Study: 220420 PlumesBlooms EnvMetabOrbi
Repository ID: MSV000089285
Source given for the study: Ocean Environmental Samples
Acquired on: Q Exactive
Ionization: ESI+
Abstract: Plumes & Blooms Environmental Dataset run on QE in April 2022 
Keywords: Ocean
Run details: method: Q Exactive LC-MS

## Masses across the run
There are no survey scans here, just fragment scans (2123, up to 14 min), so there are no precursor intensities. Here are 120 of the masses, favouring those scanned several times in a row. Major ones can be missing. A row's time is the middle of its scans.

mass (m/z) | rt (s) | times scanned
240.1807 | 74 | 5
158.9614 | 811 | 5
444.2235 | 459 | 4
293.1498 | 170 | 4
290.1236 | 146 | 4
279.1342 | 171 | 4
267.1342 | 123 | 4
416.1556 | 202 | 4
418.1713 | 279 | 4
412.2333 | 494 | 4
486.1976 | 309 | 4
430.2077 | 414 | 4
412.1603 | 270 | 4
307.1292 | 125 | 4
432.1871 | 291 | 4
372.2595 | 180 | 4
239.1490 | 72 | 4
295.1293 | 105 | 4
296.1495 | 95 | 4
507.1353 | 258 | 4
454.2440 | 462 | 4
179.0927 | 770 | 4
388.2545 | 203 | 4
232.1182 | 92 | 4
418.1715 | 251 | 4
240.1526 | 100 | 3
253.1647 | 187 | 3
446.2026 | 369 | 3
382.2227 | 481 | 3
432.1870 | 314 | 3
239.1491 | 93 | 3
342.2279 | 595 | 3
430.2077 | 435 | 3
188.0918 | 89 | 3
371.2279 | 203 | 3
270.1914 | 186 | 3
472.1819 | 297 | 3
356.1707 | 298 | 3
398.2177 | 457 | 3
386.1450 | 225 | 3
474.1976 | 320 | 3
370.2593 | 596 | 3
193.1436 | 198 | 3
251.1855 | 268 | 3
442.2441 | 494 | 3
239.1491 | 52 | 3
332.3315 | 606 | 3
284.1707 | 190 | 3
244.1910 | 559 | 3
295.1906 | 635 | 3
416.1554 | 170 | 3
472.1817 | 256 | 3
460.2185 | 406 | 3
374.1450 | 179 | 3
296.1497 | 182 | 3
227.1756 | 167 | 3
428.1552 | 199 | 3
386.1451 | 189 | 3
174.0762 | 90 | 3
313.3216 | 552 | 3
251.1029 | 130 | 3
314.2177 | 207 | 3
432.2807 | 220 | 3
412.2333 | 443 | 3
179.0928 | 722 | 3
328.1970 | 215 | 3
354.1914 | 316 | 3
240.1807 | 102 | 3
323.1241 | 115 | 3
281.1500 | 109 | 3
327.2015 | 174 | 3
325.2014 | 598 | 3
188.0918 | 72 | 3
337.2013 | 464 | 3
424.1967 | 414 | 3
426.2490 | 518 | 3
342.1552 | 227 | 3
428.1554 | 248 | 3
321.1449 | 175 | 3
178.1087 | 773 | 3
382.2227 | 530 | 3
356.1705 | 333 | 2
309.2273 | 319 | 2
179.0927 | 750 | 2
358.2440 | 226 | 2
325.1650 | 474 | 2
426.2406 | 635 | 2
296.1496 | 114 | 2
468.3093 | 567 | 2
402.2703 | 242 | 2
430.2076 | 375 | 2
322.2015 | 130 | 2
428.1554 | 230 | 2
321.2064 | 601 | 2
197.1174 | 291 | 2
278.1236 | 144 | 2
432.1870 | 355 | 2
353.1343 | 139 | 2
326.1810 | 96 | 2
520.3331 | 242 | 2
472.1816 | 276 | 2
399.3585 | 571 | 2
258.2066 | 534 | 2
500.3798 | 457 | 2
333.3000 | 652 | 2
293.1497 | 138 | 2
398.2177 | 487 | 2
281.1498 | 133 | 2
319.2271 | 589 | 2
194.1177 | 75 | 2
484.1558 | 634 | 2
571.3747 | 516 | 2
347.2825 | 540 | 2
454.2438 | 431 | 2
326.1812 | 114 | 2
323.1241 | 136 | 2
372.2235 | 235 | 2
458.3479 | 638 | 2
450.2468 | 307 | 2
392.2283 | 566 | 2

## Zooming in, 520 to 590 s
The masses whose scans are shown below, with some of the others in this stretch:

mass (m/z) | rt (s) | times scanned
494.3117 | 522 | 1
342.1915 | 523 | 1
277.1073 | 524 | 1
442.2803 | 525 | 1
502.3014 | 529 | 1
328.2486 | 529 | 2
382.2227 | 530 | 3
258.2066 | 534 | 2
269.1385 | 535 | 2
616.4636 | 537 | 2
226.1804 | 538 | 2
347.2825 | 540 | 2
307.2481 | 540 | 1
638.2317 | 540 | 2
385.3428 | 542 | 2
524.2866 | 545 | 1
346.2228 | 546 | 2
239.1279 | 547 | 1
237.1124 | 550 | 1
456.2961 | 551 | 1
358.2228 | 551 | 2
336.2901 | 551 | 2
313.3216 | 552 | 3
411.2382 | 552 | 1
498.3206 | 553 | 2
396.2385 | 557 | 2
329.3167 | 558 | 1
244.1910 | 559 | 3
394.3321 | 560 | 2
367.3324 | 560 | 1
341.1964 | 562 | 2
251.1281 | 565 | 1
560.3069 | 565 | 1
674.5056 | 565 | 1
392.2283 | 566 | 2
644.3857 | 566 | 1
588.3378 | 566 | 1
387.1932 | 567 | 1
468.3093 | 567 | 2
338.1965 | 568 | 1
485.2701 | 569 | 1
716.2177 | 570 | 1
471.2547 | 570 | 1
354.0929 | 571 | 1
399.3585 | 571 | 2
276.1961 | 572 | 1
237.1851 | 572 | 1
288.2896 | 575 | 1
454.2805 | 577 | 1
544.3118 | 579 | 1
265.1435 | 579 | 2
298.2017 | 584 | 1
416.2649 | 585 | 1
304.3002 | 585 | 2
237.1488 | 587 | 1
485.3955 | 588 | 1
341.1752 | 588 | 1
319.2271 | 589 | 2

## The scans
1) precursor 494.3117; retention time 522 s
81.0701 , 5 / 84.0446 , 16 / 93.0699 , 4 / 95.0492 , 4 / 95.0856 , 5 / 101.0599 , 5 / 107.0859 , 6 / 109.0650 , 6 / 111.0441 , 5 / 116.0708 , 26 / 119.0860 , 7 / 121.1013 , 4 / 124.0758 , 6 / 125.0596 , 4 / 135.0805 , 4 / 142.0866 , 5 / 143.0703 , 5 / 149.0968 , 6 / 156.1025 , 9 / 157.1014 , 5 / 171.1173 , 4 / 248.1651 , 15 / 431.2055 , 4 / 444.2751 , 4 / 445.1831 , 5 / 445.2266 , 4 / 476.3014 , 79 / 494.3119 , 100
Composition C27H44NO7+; not identified further.
Fragment ions: m/z 81.0701 C6H9+; m/z 84.0446 C4H6NO+; m/z 93.0699 C7H9+; m/z 95.0492 C6H7O+; m/z 95.0856 C7H11+; m/z 101.0599 C5H9O2+; m/z 107.0859 C8H11+; m/z 109.0650 C7H9O+; m/z 111.0441 C6H7O2+; m/z 116.0708 C5H10NO2+; m/z 119.0860 C9H11+; m/z 121.1013 C9H13+; m/z 124.0758 C7H10NO+; m/z 125.0596 C7H9O2+; m/z 135.0805 C9H11O+; m/z 142.0866 C7H12NO2+; m/z 143.0703 C7H11O3+; m/z 149.0968 C10H13O+; m/z 156.1025 C8H14NO2+; m/z 157.1014 C12H13+; m/z 171.1173 C13H15+; m/z 248.1651 C15H22NO2+; m/z 444.2751 C26H38NO5+; m/z 476.3014 C27H42NO6+ (loss of H2O); m/z 494.3119 precursor

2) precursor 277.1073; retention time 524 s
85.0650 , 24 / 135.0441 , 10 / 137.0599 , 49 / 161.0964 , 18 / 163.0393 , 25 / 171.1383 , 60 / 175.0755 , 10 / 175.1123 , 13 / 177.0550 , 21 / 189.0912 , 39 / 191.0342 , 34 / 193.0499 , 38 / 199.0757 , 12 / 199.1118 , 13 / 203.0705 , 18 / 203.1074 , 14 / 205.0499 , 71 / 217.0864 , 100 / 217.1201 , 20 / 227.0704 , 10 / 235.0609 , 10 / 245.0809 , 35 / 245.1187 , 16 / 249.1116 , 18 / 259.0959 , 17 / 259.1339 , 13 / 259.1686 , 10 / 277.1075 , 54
Composition C15H17O5+; not identified further.
Fragment ions: m/z 85.0650 C5H9O+; m/z 135.0441 C8H7O2+; m/z 137.0599 C8H9O2+; m/z 161.0964 C11H13O+; m/z 163.0393 C9H7O3+; m/z 175.0755 C11H11O2+; m/z 175.1123 C12H15O+; m/z 177.0550 C10H9O3+; m/z 189.0912 C12H13O2+ (loss of C3H4O3); m/z 191.0342 C10H7O4+ (loss of C5H10O); m/z 193.0499 C10H9O4+ (loss of C5H8O); m/z 199.0757 C13H11O2+ (loss of C2H6O3); m/z 199.1118 C14H15O+ (loss of CH2O4); m/z 203.0705 C12H11O3+ (loss of C3H6O2); m/z 203.1074 C13H15O2+ (loss of C2H2O3); m/z 205.0499 C11H9O4+ (loss of C4H8O); m/z 217.0864 C13H13O3+ (loss of C2H4O2); m/z 227.0704 C14H11O3+; m/z 235.0609 C12H11O5+ (loss of C3H6); m/z 245.0809 C14H13O4+ (loss of CH4O); m/z 249.1116 C14H17O4+ (loss of CO); m/z 259.0959 C15H15O4+ (loss of H2O); m/z 277.1075 precursor

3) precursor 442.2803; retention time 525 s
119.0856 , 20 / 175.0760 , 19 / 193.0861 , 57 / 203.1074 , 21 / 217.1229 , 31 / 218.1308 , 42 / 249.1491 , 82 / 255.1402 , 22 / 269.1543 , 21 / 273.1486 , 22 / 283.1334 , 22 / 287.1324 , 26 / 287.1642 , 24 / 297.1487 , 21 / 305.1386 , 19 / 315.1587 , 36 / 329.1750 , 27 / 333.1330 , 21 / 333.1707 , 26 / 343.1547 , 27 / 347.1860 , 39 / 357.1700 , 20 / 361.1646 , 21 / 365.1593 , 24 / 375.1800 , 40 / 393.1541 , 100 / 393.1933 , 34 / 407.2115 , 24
Best ion formula, uncertain: C23H40NO7+. Much of the strong signal is not assigned to this ion.

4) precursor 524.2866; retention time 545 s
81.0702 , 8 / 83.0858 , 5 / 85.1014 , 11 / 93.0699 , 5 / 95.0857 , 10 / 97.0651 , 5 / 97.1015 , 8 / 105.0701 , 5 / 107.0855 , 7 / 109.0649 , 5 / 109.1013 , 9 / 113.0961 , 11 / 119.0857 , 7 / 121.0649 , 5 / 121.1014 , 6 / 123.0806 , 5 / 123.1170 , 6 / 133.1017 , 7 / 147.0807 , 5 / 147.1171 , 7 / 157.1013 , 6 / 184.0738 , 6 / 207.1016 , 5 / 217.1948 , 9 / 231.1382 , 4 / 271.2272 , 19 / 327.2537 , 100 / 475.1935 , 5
Low-mass fragments fit 157.1013 C12H13+, 147.1171 C11H15+, 133.1017 C10H13+, 123.1170 C9H15+, 121.1014 C9H13+, 119.0857 C9H11+, 113.0961 C7H13O+, 109.1013 C8H13+, 109.0649 C7H9O+, 107.0855 C8H11+, 105.0701 C8H9+, 97.1015 C7H13+, 95.0857 C7H11+, 85.1014 C6H13+, 81.0702 C6H9+. Tentative formulas, best first: C27H42NO9+ 0.42.

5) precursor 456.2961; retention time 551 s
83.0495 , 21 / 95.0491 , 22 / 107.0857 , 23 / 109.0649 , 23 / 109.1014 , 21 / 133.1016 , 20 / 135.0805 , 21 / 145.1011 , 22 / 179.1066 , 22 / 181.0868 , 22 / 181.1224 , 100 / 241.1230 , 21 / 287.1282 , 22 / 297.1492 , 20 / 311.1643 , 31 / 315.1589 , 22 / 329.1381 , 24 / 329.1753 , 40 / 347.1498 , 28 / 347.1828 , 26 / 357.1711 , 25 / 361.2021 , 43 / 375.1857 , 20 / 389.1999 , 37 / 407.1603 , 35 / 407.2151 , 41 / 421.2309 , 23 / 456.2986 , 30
Best ion formula, uncertain: C24H42NO7+.
Fragment ions: m/z 83.0495 C5H7O+; m/z 95.0491 C6H7O+; m/z 107.0857 C8H11+; m/z 109.0649 C7H9O+; m/z 109.1014 C8H13+; m/z 133.1016 C10H13+; m/z 135.0805 C9H11O+; m/z 145.1011 C11H13+; m/z 179.1066 C11H15O2+; m/z 181.0868 C10H13O3+; m/z 181.1224 C11H17O2+; m/z 241.1230 C16H17O2+; m/z 361.2021 C21H29O5+; m/z 456.2986 precursor

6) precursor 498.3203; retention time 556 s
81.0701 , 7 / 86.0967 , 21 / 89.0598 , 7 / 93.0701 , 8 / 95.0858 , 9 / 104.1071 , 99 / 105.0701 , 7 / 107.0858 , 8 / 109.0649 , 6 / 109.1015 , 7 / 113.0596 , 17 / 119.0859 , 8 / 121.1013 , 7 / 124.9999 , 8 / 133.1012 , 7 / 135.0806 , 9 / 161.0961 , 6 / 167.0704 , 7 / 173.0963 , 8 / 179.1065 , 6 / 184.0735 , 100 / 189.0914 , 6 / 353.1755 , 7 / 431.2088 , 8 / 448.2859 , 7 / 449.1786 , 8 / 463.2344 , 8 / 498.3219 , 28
Likely formula C23H48NO8P ([M+H]+, ion C23H49NO8P+). Likely class: Glycerophospholipids.
Fragment ions: m/z 81.0701 C6H9+; m/z 86.0967 C5H12N+; m/z 89.0598 C4H9O2+; m/z 93.0701 C7H9+; m/z 95.0858 C7H11+; m/z 104.1071 C5H14NO+; m/z 105.0701 C8H9+; m/z 107.0858 C8H11+; m/z 109.0649 C7H9O+; m/z 109.1015 C8H13+; m/z 113.0596 C6H9O2+; m/z 119.0859 C9H11+; m/z 121.1013 C9H13+; m/z 124.9999 C2H6O4P+; m/z 133.1012 C10H13+; m/z 135.0806 C9H11O+; m/z 161.0961 C11H13O+; m/z 167.0704 C9H11O3+; m/z 173.0963 C12H13O+; m/z 179.1065 C11H15O2+; m/z 184.0735 C5H15NO4P+; m/z 189.0914 C12H13O2+; m/z 498.3219 precursor

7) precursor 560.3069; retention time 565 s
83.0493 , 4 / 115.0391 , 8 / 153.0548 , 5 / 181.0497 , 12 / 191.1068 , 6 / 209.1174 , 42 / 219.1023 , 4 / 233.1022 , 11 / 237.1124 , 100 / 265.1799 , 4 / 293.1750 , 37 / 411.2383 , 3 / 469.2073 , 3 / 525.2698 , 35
Likely formula C27H42O11 ([M+NH4]+, ion C27H46NO11+).
Fragment ions: m/z 83.0493 C5H7O+; m/z 115.0391 C5H7O3+; m/z 153.0548 C8H9O3+; m/z 181.0497 C9H9O4+; m/z 191.1068 C12H15O2+; m/z 209.1174 C12H17O3+; m/z 219.1023 C13H15O3+; m/z 233.1022 C10H17O6+; m/z 237.1124 C13H17O4+; m/z 293.1750 C17H25O4+; m/z 525.2698 C27H41O10+ (loss of H2O + NH3)

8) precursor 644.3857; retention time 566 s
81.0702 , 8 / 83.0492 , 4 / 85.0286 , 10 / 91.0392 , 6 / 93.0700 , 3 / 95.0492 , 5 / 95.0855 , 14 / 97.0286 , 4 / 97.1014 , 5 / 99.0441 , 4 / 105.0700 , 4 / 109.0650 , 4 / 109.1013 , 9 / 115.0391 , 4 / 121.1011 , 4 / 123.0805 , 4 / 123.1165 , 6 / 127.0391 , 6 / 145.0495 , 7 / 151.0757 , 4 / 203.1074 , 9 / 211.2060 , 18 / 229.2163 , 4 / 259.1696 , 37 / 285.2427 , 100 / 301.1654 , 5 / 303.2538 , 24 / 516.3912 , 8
Best ion formula, uncertain: C29H58NO14+.
Fragment ions: m/z 81.0702 C6H9+; m/z 85.0286 C4H5O2+; m/z 91.0392 C3H7O3+; m/z 95.0492 C6H7O+; m/z 95.0855 C7H11+; m/z 97.0286 C5H5O2+; m/z 97.1014 C7H13+; m/z 99.0441 C5H7O2+; m/z 109.0650 C7H9O+; m/z 109.1013 C8H13+; m/z 123.1165 C9H15+; m/z 127.0391 C6H7O3+; m/z 145.0495 C6H9O4+; m/z 151.0757 C9H11O2+; m/z 203.1074 C13H15O2+; m/z 211.2060 C14H27O+; m/z 259.1696 C17H23O2+; m/z 285.2427 C17H33O3+; m/z 301.1654 C15H25O6+; m/z 303.2538 C17H35O4+

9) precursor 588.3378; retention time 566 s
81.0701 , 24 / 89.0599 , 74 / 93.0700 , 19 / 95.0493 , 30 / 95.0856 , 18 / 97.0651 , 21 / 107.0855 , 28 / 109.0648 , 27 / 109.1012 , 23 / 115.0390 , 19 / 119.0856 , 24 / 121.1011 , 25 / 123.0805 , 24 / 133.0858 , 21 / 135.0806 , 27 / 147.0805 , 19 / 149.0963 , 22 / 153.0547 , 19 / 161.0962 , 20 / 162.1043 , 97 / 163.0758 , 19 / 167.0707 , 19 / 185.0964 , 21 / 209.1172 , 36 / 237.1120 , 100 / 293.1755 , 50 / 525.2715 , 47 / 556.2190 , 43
Likely formula C29H46O11 ([M+NH4]+, ion C29H50NO11+).
Fragment ions: m/z 81.0701 C6H9+; m/z 89.0599 C4H9O2+; m/z 93.0700 C7H9+; m/z 95.0493 C6H7O+; m/z 95.0856 C7H11+; m/z 97.0651 C6H9O+; m/z 107.0855 C8H11+; m/z 109.0648 C7H9O+; m/z 109.1012 C8H13+; m/z 115.0390 C5H7O3+; m/z 119.0856 C9H11+; m/z 121.1011 C9H13+; m/z 123.0805 C8H11O+; m/z 133.0858 C6H13O3+; m/z 135.0806 C9H11O+; m/z 147.0805 C10H11O+; m/z 149.0963 C10H13O+; m/z 153.0547 C8H9O3+; m/z 161.0962 C11H13O+; m/z 162.1043 C11H14O+•; m/z 163.0758 C10H11O2+; m/z 167.0707 C9H11O3+; m/z 185.0964 C13H13O+; m/z 209.1172 C12H17O3+; m/z 237.1120 C13H17O4+; m/z 293.1755 C17H25O4+; m/z 525.2715 C27H41O10+

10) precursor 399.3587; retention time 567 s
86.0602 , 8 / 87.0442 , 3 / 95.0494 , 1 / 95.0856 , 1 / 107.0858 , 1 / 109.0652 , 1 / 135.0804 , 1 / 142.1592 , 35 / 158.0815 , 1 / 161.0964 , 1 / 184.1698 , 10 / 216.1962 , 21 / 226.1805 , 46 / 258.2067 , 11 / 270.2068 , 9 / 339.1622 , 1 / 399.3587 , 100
Likely formula C23H46N2O3 ([M+H]+, ion C23H47N2O3+).
Fragment ions: m/z 86.0602 C4H8NO+; m/z 87.0442 C4H7O2+; m/z 142.1592 C9H20N+; m/z 184.1698 C11H22NO+; m/z 216.1962 C12H26NO2+; m/z 226.1805 C13H24NO2+; m/z 258.2067 C14H28NO3+; m/z 270.2068 C15H28NO3+; m/z 399.3587 precursor

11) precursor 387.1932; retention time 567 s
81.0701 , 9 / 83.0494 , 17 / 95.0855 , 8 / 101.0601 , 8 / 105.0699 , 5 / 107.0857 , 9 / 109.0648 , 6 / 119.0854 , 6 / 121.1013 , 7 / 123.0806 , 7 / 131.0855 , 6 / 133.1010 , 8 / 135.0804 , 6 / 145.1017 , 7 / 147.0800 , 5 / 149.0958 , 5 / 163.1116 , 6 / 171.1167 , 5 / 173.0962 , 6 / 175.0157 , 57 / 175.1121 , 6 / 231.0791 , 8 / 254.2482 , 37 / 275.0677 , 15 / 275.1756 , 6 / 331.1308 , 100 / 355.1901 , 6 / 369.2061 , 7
Best ion formula, uncertain: C21H27N2O5+.

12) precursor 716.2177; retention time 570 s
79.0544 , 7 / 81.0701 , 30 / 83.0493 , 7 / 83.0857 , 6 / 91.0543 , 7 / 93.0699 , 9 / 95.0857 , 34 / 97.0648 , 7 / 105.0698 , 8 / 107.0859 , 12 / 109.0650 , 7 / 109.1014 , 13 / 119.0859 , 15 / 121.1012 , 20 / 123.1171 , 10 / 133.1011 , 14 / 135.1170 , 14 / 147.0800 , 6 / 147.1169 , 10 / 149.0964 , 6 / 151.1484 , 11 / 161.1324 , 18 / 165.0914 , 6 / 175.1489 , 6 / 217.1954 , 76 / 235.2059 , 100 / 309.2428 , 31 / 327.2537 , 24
Low-mass fragments fit 165.0914 C10H13O2+, 161.1324 C12H17+, 151.1484 C11H19+, 149.0964 C10H13O+, 147.1169 C11H15+, 135.1170 C10H15+, 133.1011 C10H13+, 123.1171 C9H15+, 121.1012 C9H13+, 119.0859 C9H11+, 109.1014 C8H13+, 109.0650 C7H9O+, 107.0859 C8H11+, 105.0698 C8H9+, 97.0648 C6H9O+, 95.0857 C7H11+, 93.0699 C7H9+, 91.0543 C7H7+, 83.0857 C6H11+, 83.0493 C5H7O+, 81.0701 C6H9+, 79.0544 C6H7+. Tentative formulas, best first: C34H38NO16+ 0.20.

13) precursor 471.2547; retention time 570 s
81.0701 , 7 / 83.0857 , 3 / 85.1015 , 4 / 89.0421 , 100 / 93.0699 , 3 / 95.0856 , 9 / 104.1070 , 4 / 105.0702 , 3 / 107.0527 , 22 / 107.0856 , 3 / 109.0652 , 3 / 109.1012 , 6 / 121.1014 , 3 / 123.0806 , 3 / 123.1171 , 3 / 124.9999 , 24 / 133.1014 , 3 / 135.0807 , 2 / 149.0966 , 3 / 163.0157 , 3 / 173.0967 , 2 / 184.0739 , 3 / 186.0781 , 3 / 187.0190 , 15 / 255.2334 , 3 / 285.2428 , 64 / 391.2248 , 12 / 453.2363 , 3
Best ion formula, uncertain: C21H44O7PS+.
Fragment ions: m/z 81.0701 C6H9+; m/z 85.1015 C6H13+; m/z 89.0421 C4H9S+; m/z 95.0856 C7H11+; m/z 107.0527 C4H11OS+; m/z 109.1012 C8H13+; m/z 124.9999 C2H6O4P+; m/z 285.2428 C17H33O3+; m/z 391.2248 C19H36O6P+

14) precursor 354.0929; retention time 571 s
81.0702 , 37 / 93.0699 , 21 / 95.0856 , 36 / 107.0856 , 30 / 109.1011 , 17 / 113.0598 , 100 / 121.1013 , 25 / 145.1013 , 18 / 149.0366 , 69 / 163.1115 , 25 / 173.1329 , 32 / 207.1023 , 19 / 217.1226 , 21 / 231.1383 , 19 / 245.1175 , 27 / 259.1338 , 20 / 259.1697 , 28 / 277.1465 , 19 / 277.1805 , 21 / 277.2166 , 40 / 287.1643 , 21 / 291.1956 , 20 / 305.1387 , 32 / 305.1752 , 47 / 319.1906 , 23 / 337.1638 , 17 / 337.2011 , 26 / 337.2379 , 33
Low-mass fragments fit 163.1115 C11H15O+, 145.1013 C11H13+, 121.1013 C9H13+, 113.0598 C6H9O2+, 109.1011 C8H13+, 107.0856 C8H11+, 95.0856 C7H11+, 93.0699 C7H9+, 81.0702 C6H9+.

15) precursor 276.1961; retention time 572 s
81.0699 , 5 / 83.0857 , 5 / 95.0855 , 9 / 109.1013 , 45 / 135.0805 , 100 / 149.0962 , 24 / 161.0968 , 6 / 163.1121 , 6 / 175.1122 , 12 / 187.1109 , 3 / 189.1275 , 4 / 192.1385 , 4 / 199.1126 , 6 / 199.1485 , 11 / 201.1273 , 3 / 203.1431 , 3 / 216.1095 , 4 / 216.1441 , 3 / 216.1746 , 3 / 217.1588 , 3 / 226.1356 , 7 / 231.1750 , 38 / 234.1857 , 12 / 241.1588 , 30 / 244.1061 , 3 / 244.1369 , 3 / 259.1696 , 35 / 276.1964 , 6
Composition C17H26NO2+; not identified further.
Fragment ions: m/z 81.0699 C6H9+; m/z 83.0857 C6H11+; m/z 95.0855 C7H11+; m/z 109.1013 C8H13+; m/z 135.0805 C9H11O+; m/z 149.0962 C10H13O+; m/z 161.0968 C11H13O+; m/z 163.1121 C11H15O+; m/z 175.1122 C12H15O+; m/z 189.1275 C13H17O+ (loss of C4H9NO); m/z 199.1126 C14H15O+; m/z 199.1485 C15H19+ (loss of C2H7NO2); m/z 231.1750 C16H23O+ (loss of CH3NO); m/z 234.1857 C15H24NO+ (loss of C2H2O); m/z 241.1588 C17H21O+ (loss of H2O + NH3); m/z 259.1696 C17H23O2+ (loss of NH3); m/z 276.1964 precursor

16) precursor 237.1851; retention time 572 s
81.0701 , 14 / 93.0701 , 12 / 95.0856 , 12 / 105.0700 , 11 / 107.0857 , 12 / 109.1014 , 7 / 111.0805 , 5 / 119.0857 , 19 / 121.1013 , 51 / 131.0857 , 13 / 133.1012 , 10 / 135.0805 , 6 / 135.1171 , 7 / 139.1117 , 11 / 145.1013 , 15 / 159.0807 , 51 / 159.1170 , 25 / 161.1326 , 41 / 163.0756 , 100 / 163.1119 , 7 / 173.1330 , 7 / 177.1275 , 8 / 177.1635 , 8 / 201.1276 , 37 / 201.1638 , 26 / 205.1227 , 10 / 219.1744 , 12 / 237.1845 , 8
Composition C15H25O2+; not identified further.
Fragment ions: m/z 81.0701 C6H9+; m/z 93.0701 C7H9+; m/z 95.0856 C7H11+; m/z 105.0700 C8H9+; m/z 107.0857 C8H11+; m/z 109.1014 C8H13+; m/z 111.0805 C7H11O+; m/z 119.0857 C9H11+; m/z 121.1013 C9H13+; m/z 133.1012 C10H13+; m/z 135.0805 C9H11O+; m/z 135.1171 C10H15+; m/z 139.1117 C9H15O+ (loss of C6H10O); m/z 159.1170 C12H15+; m/z 161.1326 C12H17+ (loss of C3H8O2); m/z 163.1119 C11H15O+ (loss of C4H10O); m/z 173.1330 C13H17+; m/z 177.1275 C12H17O+ (loss of C3H8O); m/z 177.1635 C13H21+ (loss of C2H4O2); m/z 201.1638 C15H21+ (loss of 2 H2O); m/z 219.1744 C15H23O+ (loss of H2O); m/z 237.1845 precursor

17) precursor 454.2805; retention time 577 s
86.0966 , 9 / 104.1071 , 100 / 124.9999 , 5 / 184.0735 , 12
Best ion formula, uncertain: C24H40NO7+. This ion alone may not settle the call.
Fragment ions: m/z 86.0966 C5H12N+; m/z 104.1071 C5H14NO+

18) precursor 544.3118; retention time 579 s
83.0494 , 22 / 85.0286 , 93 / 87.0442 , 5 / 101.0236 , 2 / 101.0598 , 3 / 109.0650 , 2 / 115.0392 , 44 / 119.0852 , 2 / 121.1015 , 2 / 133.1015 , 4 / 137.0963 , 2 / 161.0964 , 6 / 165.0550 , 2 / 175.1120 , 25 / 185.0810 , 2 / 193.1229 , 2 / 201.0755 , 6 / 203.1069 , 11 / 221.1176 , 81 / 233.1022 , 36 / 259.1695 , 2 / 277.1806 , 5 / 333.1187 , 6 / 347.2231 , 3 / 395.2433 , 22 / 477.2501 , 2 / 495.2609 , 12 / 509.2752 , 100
Likely formula C27H42O10 ([M+NH4]+, ion C27H46NO10+).
Fragment ions: m/z 83.0494 C5H7O+; m/z 85.0286 C4H5O2+; m/z 87.0442 C4H7O2+; m/z 115.0392 C5H7O3+; m/z 161.0964 C11H13O+; m/z 175.1120 C12H15O+; m/z 201.0755 C9H13O5+; m/z 203.1069 C13H15O2+; m/z 221.1176 C13H17O3+; m/z 233.1022 C10H17O6+; m/z 277.1806 C17H25O3+; m/z 333.1187 C14H21O9+; m/z 395.2433 C22H35O6+; m/z 495.2609 C26H39O9+; m/z 509.2752 C27H41O9+ (loss of H2O + NH3)

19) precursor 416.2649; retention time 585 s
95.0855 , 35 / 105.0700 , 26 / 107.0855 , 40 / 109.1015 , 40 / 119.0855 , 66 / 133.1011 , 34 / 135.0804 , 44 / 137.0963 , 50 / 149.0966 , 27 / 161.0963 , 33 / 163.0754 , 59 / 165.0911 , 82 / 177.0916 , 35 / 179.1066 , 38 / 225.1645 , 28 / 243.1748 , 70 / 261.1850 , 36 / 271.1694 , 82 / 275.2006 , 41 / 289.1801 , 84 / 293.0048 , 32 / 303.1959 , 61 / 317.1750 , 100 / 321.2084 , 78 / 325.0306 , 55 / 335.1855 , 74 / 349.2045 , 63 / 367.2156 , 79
Likely formula C21H34O7 ([M+NH4]+, ion C21H38NO7+).
Fragment ions: m/z 95.0855 C7H11+; m/z 105.0700 C8H9+; m/z 107.0855 C8H11+; m/z 109.1015 C8H13+; m/z 119.0855 C9H11+; m/z 133.1011 C10H13+; m/z 135.0804 C9H11O+; m/z 137.0963 C9H13O+; m/z 149.0966 C10H13O+; m/z 161.0963 C11H13O+; m/z 163.0754 C10H11O2+; m/z 165.0911 C10H13O2+; m/z 177.0916 C11H13O2+; m/z 179.1066 C11H15O2+; m/z 225.1645 C17H21+; m/z 271.1694 C18H23O2+; m/z 275.2006 C18H27O2+; m/z 289.1801 C18H25O3+; m/z 303.1959 C19H27O3+; m/z 317.1750 C19H25O4+; m/z 335.1855 C19H27O5+

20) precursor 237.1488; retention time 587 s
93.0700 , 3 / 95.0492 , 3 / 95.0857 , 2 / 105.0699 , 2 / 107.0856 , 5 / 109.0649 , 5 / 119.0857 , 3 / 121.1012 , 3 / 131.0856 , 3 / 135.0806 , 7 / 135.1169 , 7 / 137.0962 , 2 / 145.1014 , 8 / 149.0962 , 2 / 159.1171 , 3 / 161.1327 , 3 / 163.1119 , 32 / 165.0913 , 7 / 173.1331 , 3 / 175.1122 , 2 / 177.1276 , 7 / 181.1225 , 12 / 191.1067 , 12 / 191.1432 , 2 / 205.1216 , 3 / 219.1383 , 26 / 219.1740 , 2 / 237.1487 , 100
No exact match. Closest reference: Walleminone, C=C1CC(O)C(O)C(C)C(=O)CC2C1CC2(C)C ([M+H-H2O]+ 235.1693), shifted by +1.9793 (+O -CH2). That gives C14H21O3+. Treat the relationship as a lead only.
Fragment ions: m/z 93.0700 C7H9+; m/z 95.0492 C6H7O+; m/z 95.0857 C7H11+; m/z 105.0699 C8H9+; m/z 107.0856 C8H11+; m/z 109.0649 C7H9O+; m/z 119.0857 C9H11+; m/z 121.1012 C9H13+; m/z 131.0856 C10H11+; m/z 135.0806 C9H11O+; m/z 135.1169 C10H15+; m/z 137.0962 C9H13O+; m/z 145.1014 C11H13+ (loss of C3H8O3); m/z 149.0962 C10H13O+ (loss of C4H8O2); m/z 159.1171 C12H15+ (loss of C2H6O3); m/z 161.1327 C12H17+ (loss of C2H4O3); m/z 163.1119 C11H15O+ (loss of C3H6O2); m/z 165.0913 C10H13O2+ (loss of C4H8O); m/z 173.1331 C13H17+ (loss of CH2O2 + H2O); m/z 175.1122 C12H15O+ (loss of C2H6O2); m/z 177.1276 C12H17O+ (loss of C2H4O2); m/z 191.1432 C13H19O+ (loss of CH2O2); m/z 219.1383 C14H19O2+ (loss of H2O); m/z 237.1487 precursor

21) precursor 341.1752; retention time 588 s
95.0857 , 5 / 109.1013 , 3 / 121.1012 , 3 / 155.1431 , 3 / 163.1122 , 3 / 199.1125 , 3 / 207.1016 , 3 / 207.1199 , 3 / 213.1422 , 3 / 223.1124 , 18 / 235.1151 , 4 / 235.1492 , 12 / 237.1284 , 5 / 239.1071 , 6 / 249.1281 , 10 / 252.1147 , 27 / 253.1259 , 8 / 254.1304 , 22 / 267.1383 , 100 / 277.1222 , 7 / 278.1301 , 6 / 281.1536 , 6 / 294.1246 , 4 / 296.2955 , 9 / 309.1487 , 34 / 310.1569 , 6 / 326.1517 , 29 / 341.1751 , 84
Composition C21H25O4+; not identified further.
Fragment ions: m/z 95.0857 C7H11+; m/z 223.1124 C16H15O+; m/z 235.1492 C18H19+; m/z 237.1284 C17H17O+; m/z 239.1071 C16H15O2+; m/z 249.1281 C18H17O+ (loss of C3H8O3); m/z 252.1147 C17H16O2+•; m/z 254.1304 C17H18O2+•; m/z 267.1383 C18H19O2+ (loss of C3H6O2); m/z 277.1222 C19H17O2+; m/z 281.1536 C19H21O2+ (loss of C2H4O2); m/z 309.1487 C20H21O3+ (loss of CH4O); m/z 326.1517 C20H22O4+•; m/z 341.1751 precursor

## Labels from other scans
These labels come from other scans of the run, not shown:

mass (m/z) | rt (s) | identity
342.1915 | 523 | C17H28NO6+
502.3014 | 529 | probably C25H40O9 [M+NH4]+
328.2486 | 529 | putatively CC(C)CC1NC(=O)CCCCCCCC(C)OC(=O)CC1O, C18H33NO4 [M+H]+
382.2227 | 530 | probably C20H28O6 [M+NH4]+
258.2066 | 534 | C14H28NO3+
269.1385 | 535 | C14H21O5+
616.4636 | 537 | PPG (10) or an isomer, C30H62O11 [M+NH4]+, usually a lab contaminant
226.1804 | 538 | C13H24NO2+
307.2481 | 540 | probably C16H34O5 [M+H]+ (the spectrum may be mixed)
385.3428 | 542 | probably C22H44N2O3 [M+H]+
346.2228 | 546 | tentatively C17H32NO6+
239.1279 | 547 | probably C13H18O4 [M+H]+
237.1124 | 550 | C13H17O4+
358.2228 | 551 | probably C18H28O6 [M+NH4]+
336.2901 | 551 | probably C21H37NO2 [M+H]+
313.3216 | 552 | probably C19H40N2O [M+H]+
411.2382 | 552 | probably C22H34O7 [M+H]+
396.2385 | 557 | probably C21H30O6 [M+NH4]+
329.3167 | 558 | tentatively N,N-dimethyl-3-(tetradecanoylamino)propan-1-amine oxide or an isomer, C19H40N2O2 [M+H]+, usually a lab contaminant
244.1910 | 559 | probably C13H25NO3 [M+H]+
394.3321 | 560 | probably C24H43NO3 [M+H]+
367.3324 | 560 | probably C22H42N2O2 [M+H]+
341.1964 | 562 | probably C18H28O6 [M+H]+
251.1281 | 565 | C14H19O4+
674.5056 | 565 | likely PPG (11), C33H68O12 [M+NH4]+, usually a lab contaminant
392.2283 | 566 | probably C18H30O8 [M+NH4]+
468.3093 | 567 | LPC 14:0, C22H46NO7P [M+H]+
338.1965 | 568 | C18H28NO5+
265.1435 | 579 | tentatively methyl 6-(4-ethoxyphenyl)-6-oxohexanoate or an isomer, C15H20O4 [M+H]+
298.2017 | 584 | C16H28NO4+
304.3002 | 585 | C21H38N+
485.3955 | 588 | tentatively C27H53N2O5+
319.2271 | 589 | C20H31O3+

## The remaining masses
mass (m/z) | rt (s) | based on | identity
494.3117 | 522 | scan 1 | C27H44NO7+
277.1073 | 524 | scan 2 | C15H17O5+
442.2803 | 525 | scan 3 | tentatively C23H40NO7+ (the spectrum may be mixed)
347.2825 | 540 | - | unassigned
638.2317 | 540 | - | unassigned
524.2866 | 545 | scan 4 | unassigned
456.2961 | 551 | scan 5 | tentatively C24H42NO7+
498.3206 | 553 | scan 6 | probably C23H48NO8P [M+H]+
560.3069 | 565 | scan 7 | probably C27H42O11 [M+NH4]+
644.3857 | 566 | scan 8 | tentatively C29H58NO14+
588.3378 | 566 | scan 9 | probably C29H46O11 [M+NH4]+
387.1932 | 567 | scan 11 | tentatively C21H27N2O5+
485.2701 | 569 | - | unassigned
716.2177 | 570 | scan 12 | unassigned
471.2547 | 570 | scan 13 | tentatively C21H44O7PS+
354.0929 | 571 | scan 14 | unassigned
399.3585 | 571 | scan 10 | probably C23H46N2O3 [M+H]+
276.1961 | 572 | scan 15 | C17H26NO2+
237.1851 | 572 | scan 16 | C15H25O2+
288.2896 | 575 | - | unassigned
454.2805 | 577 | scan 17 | tentatively C24H40NO7+
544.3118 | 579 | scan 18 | probably C27H42O10 [M+NH4]+
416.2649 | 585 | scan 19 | probably C21H34O7 [M+NH4]+
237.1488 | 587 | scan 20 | C14H21O3+
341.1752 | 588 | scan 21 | C21H25O4+